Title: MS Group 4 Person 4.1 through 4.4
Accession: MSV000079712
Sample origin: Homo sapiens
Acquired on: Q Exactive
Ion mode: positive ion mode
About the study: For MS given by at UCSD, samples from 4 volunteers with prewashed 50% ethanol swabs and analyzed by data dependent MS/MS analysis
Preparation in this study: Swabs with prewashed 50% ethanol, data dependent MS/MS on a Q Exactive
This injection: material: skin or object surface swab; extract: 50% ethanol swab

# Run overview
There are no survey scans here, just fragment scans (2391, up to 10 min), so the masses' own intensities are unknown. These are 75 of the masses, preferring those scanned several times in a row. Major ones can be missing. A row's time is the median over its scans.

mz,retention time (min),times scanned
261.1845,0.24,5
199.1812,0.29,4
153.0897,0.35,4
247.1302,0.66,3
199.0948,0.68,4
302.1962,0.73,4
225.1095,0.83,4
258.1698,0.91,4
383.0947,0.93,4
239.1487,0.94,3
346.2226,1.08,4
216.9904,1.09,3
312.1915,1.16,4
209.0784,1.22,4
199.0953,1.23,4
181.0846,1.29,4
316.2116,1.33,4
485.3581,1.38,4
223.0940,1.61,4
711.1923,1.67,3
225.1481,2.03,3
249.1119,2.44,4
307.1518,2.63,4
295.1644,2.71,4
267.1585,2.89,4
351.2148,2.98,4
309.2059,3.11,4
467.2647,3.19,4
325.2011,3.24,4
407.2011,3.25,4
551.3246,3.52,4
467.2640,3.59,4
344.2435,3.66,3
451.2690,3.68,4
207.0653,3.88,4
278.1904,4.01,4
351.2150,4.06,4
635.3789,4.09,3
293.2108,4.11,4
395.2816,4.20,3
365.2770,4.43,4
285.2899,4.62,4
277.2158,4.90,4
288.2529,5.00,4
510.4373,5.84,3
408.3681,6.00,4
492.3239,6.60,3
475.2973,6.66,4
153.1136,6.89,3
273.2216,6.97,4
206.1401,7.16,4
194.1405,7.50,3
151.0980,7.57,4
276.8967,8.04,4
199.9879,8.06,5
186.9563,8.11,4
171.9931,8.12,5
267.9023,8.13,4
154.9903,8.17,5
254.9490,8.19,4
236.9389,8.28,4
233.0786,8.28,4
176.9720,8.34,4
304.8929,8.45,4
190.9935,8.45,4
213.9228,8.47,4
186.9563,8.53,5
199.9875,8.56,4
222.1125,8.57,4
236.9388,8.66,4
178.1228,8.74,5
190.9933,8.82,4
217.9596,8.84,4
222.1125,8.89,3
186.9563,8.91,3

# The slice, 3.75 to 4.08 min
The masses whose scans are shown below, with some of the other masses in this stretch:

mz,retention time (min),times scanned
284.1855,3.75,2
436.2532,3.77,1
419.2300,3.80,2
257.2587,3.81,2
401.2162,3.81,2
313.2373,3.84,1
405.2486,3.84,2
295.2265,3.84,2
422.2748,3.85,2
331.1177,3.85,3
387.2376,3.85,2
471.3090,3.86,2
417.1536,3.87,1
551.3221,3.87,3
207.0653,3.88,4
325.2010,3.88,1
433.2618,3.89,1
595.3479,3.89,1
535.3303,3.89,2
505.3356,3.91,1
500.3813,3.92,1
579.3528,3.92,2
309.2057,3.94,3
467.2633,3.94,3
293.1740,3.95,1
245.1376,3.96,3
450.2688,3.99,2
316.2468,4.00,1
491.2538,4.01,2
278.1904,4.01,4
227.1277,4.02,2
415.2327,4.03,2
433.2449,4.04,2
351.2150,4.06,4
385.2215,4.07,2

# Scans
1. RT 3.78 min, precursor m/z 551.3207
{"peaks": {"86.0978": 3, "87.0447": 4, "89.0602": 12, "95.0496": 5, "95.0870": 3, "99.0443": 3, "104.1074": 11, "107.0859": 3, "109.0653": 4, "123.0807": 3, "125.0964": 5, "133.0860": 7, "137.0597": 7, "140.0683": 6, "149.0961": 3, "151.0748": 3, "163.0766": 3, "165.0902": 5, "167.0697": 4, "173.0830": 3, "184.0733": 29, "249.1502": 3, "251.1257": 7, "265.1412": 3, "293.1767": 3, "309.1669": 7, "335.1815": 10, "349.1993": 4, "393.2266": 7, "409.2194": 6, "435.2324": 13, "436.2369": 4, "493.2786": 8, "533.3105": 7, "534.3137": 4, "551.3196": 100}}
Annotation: Precursor loses H2O to 533.3105. Small ions: 133.0860 C6H13O3+, 125.0964 C8H13O+, 104.1074 C5H14NO+, 95.0496 C6H7O+, 89.0602 C4H9O2+. Possible markers: 133.0860 (polyethylene glycol unit), 104.1074 (choline), 89.0602 (polyethylene glycol unit).

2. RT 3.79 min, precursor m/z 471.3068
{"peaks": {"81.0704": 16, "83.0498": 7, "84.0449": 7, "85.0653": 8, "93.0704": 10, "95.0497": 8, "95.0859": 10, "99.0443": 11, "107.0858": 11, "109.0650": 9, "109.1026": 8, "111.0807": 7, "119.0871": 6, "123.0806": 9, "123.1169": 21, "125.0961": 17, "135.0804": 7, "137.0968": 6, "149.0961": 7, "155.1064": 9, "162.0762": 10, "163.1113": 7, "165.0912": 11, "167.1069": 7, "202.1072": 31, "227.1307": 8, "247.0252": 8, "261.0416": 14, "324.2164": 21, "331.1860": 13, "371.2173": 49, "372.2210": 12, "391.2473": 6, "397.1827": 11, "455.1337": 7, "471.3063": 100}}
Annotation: Best ion formula, uncertain: C24H43N2O7+. This scan alone may not settle the call.

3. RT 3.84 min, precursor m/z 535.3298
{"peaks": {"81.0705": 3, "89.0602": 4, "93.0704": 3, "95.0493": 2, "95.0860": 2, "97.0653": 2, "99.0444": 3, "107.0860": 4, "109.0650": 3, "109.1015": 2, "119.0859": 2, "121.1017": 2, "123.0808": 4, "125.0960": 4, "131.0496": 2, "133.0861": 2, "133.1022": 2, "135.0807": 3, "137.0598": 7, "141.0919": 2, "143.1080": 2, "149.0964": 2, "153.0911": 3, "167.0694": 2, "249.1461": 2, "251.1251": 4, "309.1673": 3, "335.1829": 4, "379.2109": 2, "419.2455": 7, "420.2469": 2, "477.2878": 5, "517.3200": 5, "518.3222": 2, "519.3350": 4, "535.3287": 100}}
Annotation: Precursor loses H2O to 517.3200. Small ions: 125.0960 C8H13O+, 123.0808 C8H11O+, 107.0860 C8H11+, 99.0444 C5H7O2+, 89.0602 C4H9O2+. Possible markers: 89.0602 (polyethylene glycol unit).

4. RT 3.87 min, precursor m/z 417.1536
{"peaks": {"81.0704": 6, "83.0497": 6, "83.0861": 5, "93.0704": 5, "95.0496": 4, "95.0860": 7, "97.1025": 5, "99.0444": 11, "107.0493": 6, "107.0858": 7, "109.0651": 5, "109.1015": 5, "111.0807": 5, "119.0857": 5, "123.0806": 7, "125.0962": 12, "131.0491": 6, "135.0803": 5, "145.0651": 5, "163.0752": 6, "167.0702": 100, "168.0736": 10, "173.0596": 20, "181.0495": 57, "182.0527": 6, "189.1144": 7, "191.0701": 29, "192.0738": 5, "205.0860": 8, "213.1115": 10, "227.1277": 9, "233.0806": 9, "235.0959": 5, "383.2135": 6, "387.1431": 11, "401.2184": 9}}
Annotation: Precursor loses CH2O to 387.1431. Assigned ions: 181.0495 C9H9O4+, 167.0702 C9H11O3+. Tentatively Ciwujiatone, COc1cc(C(=O)C2COC(c3cc(OC)c(O)c(OC)c3)C2CO)cc(OC)c1O (C22H26O9, [M+H-H2O]+). Class: Furanoid lignans.
Ranked candidates for C22H26O9 [M+H-H2O]+:
- Ciwujiatone, COc1cc(C(=O)C2COC(c3cc(OC)c(O)c(OC)c3)C2CO)cc(OC)c1O (0.54)
- COc1cc(C2OCC3C2COC3(O)c2cc(OC)c(O)c(OC)c2)cc(OC)c1O (in silico) (0.03)
- none of these (0.43)

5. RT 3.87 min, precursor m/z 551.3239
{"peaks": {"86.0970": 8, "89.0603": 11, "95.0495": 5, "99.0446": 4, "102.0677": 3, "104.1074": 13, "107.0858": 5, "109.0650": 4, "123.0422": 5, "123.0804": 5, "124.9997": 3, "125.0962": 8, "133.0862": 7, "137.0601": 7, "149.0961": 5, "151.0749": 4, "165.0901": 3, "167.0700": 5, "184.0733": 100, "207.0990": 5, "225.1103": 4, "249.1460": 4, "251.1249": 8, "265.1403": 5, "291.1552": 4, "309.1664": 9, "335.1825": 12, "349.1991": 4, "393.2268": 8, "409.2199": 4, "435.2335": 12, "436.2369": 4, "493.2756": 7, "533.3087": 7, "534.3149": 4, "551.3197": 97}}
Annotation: Small ions: 133.0862 C6H13O3+, 125.0962 C8H13O+, 104.1074 C5H14NO+, 89.0603 C4H9O2+, 86.0970 C5H12N+.

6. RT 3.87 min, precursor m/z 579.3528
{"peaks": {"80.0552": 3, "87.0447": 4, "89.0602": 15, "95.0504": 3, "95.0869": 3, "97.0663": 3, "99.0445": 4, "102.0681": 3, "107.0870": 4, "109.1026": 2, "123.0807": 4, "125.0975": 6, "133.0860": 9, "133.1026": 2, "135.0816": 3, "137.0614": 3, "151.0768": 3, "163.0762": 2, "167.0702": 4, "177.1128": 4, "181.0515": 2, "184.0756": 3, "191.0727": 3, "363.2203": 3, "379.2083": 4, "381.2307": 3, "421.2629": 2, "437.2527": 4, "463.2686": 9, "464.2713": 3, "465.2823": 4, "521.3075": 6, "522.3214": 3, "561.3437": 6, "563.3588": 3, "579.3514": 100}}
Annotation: Precursor loses H2O to 561.3437. Best ion formula, uncertain: C32H51O9+. This scan alone may not settle the call.

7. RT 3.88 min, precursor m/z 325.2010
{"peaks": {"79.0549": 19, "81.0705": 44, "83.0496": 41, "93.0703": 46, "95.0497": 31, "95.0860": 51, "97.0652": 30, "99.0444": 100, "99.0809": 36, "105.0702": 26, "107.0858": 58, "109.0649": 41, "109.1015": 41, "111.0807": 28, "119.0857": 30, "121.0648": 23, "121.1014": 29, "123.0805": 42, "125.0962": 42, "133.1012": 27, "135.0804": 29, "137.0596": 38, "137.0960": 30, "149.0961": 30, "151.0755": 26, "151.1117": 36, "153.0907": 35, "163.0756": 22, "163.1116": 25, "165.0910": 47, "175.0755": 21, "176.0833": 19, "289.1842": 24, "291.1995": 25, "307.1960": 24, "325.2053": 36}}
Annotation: Likely formula C18H28O5 ([M+H]+, ion C18H29O5+).
Ranked candidates for C18H28O5 [M+H]+:
- Hymeglusin, CC(=CC(=O)O)C=C(C)CC(C)CCCCC1OC(=O)C1CO (0.09)
- CC12CC3OCCCC3OC1CC1OC3CCCOC3CC1O2 (0.05)
- none of these (0.86)

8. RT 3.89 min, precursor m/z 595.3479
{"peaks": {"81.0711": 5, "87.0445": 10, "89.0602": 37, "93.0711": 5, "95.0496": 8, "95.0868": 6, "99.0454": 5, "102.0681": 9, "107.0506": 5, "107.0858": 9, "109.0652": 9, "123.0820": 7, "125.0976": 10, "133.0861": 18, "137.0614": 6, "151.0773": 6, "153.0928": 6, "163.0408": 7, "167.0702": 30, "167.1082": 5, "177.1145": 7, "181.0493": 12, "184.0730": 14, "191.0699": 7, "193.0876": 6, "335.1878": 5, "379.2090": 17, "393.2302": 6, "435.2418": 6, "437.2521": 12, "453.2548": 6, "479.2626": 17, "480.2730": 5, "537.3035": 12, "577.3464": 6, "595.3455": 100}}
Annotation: Small ions: 133.0861 C6H13O3+, 109.0652 C7H9O+, 107.0858 C8H11+, 89.0602 C4H9O2+, 87.0445 C4H7O2+. Possible markers: 133.0861 (polyethylene glycol unit), 89.0602 (polyethylene glycol unit).

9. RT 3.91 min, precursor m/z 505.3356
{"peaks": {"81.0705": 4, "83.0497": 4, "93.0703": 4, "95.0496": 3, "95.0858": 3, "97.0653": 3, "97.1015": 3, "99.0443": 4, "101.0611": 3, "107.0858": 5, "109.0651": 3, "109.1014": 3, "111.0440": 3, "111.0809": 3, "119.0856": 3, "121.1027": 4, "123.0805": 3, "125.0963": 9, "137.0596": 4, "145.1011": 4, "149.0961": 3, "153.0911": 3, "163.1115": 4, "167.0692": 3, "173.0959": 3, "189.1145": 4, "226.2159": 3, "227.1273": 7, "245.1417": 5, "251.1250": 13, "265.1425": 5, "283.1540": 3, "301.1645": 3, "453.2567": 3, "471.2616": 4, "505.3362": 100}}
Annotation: Best ion formula, uncertain: C24H50NaO9+. Another ion of the same compound would help confirm this.

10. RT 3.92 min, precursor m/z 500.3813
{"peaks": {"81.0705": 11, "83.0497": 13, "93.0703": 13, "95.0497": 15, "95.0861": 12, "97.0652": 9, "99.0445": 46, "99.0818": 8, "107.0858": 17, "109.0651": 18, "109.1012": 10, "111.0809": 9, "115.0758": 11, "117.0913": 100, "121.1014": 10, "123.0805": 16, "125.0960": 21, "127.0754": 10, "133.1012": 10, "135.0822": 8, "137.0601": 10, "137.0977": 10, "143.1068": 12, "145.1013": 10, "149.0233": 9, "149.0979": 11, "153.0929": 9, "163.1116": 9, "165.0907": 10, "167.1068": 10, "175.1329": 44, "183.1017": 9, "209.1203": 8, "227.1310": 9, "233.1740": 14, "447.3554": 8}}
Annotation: Tentatively PPG (8), CC(O)COC(C)COC(C)COC(C)COC(C)COC(C)COC(C)COC(C)CO or a related isomer (C24H50O9, [M+NH4]+).
Ranked candidates for C24H50O9 [M+NH4]+:
- PPG (8), CC(O)COC(C)COC(C)COC(C)COC(C)COC(C)COC(C)COC(C)CO (0.22)
- CC(O)COC(C)COC(C)COC(C)COCC(C)OCC(C)OCC(C)OCC(C)O (0.04)
- OCCCOCCCOCCCOCCCOCCCOCCCOCCCOCCCO (0.03)
- none of these (0.71)

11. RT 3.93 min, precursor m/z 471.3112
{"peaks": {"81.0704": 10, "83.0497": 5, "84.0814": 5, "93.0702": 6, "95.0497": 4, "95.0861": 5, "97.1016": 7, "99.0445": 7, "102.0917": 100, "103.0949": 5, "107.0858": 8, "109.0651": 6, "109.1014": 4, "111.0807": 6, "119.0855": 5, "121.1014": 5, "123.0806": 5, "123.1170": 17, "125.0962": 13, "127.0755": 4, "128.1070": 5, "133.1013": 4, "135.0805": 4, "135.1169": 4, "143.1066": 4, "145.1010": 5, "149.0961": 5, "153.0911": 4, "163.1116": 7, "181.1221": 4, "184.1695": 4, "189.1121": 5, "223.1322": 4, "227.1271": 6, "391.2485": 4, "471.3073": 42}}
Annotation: Small ions: 125.0962 C8H13O+, 123.1170 C9H15+, 107.0858 C8H11+, 102.0917 C5H12NO+, 81.0704 C6H9+.

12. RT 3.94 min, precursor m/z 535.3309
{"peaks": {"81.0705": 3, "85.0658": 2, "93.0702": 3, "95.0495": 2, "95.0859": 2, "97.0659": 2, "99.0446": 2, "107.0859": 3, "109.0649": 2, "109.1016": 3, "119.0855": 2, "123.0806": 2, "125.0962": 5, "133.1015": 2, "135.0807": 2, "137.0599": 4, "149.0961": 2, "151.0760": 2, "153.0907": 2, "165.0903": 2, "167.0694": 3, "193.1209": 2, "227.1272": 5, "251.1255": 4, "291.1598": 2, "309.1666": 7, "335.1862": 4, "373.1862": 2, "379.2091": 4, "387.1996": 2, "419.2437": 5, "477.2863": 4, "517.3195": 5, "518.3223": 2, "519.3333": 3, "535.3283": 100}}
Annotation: Small ions: 125.0962 C8H13O+, 109.1016 C8H13+, 107.0859 C8H11+, 93.0702 C7H9+, 81.0705 C6H9+.

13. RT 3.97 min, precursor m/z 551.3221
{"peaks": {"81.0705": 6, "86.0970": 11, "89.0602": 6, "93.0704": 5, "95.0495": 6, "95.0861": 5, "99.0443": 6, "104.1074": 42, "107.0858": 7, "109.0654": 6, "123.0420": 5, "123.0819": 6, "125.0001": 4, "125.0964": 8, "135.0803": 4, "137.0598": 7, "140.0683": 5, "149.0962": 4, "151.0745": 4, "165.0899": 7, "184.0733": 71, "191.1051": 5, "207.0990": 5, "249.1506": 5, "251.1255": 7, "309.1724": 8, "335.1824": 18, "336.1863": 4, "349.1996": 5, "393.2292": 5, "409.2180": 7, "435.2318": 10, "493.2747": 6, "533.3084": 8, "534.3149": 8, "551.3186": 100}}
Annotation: Small ions: 125.0964 C8H13O+, 107.0858 C8H11+, 104.1074 C5H14NO+, 89.0602 C4H9O2+, 86.0970 C5H12N+. Possible markers: 104.1074 (choline).

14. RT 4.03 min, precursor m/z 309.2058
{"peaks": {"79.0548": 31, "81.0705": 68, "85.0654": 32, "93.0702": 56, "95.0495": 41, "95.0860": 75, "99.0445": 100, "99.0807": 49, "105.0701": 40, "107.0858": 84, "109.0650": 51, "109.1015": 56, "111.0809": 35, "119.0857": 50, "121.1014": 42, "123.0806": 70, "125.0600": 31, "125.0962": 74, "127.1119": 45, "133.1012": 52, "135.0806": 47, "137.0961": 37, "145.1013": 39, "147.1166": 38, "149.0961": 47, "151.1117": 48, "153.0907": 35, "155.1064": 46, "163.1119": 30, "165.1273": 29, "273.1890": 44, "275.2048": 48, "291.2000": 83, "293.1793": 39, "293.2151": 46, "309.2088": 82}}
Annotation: Small ions: 125.0962 C8H13O+, 123.0806 C8H11O+, 107.0858 C8H11+, 99.0445 C5H7O2+, 95.0860 C7H11+.

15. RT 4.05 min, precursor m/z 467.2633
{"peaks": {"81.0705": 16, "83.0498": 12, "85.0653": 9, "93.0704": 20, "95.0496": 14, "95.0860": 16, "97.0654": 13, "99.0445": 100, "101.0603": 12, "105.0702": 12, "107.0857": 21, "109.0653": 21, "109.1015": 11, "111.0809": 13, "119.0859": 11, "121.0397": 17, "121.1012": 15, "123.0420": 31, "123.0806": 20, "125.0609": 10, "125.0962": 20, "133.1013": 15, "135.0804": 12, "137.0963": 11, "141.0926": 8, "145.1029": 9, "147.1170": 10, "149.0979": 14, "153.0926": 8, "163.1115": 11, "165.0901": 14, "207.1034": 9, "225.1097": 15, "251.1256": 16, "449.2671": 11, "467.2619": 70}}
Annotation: Small ions: 125.0962 C8H13O+, 123.0806 C8H11O+, 109.0653 C7H9O+, 107.0857 C8H11+, 99.0445 C5H7O2+.

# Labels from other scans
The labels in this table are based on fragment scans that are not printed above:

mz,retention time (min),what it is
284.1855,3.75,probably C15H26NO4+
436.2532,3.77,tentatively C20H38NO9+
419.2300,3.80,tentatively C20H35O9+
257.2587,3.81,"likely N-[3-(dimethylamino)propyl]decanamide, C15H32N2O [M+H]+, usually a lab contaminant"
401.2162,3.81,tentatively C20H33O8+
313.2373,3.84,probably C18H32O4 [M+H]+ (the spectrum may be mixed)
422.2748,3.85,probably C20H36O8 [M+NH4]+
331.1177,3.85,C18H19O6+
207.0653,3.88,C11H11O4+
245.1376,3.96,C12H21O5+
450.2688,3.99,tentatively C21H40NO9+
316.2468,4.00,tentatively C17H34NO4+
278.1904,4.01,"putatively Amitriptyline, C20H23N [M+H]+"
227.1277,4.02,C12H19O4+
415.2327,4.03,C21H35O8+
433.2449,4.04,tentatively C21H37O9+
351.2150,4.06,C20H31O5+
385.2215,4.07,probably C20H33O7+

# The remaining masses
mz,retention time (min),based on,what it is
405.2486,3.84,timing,probably [M+H]+ of the molecule that gives 422.2748 (C20H36O8)
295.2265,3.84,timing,probably [M+H-H2O]+ of the molecule that gives 313.2373 (C18H32O4)
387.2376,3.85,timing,probably [M+H-H2O]+ of the molecule that gives 422.2748 (C20H36O8)
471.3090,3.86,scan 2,tentatively C24H43N2O7+
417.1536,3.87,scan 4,"tentatively Ciwujiatone, C22H26O9 [M+H-H2O]+"
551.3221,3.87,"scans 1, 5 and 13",unassigned
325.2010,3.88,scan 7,probably C18H28O5 [M+H]+
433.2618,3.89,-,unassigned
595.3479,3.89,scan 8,unassigned
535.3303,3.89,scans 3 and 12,unassigned
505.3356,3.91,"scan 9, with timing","probably [M+Na]+ of the molecule that gives 500.3813 (tentatively PPG (8) or an isomer), usually a lab contaminant"
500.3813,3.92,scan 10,"tentatively PPG (8) or an isomer, C24H50O9 [M+NH4]+, usually a lab contaminant"
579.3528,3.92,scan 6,tentatively C32H51O9+
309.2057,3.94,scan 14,unassigned
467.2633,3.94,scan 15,unassigned
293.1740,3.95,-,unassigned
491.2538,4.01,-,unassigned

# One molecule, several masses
- At 3.84 min, 2 masses probably come from one molecule, C18H32O4: 313.2373 [M+H]+ and 295.2265 [M+H-H2O]+.
- At 3.85 min, 3 masses probably come from one molecule, C20H36O8: 422.2748 [M+NH4]+, 405.2486 [M+H]+ and 387.2376 [M+H-H2O]+.
- At 3.92 min, 2 masses probably come from one molecule, tentatively PPG (8) or an isomer (C24H50O9), usually a lab contaminant: 500.3813 [M+NH4]+ and 505.3356 [M+Na]+.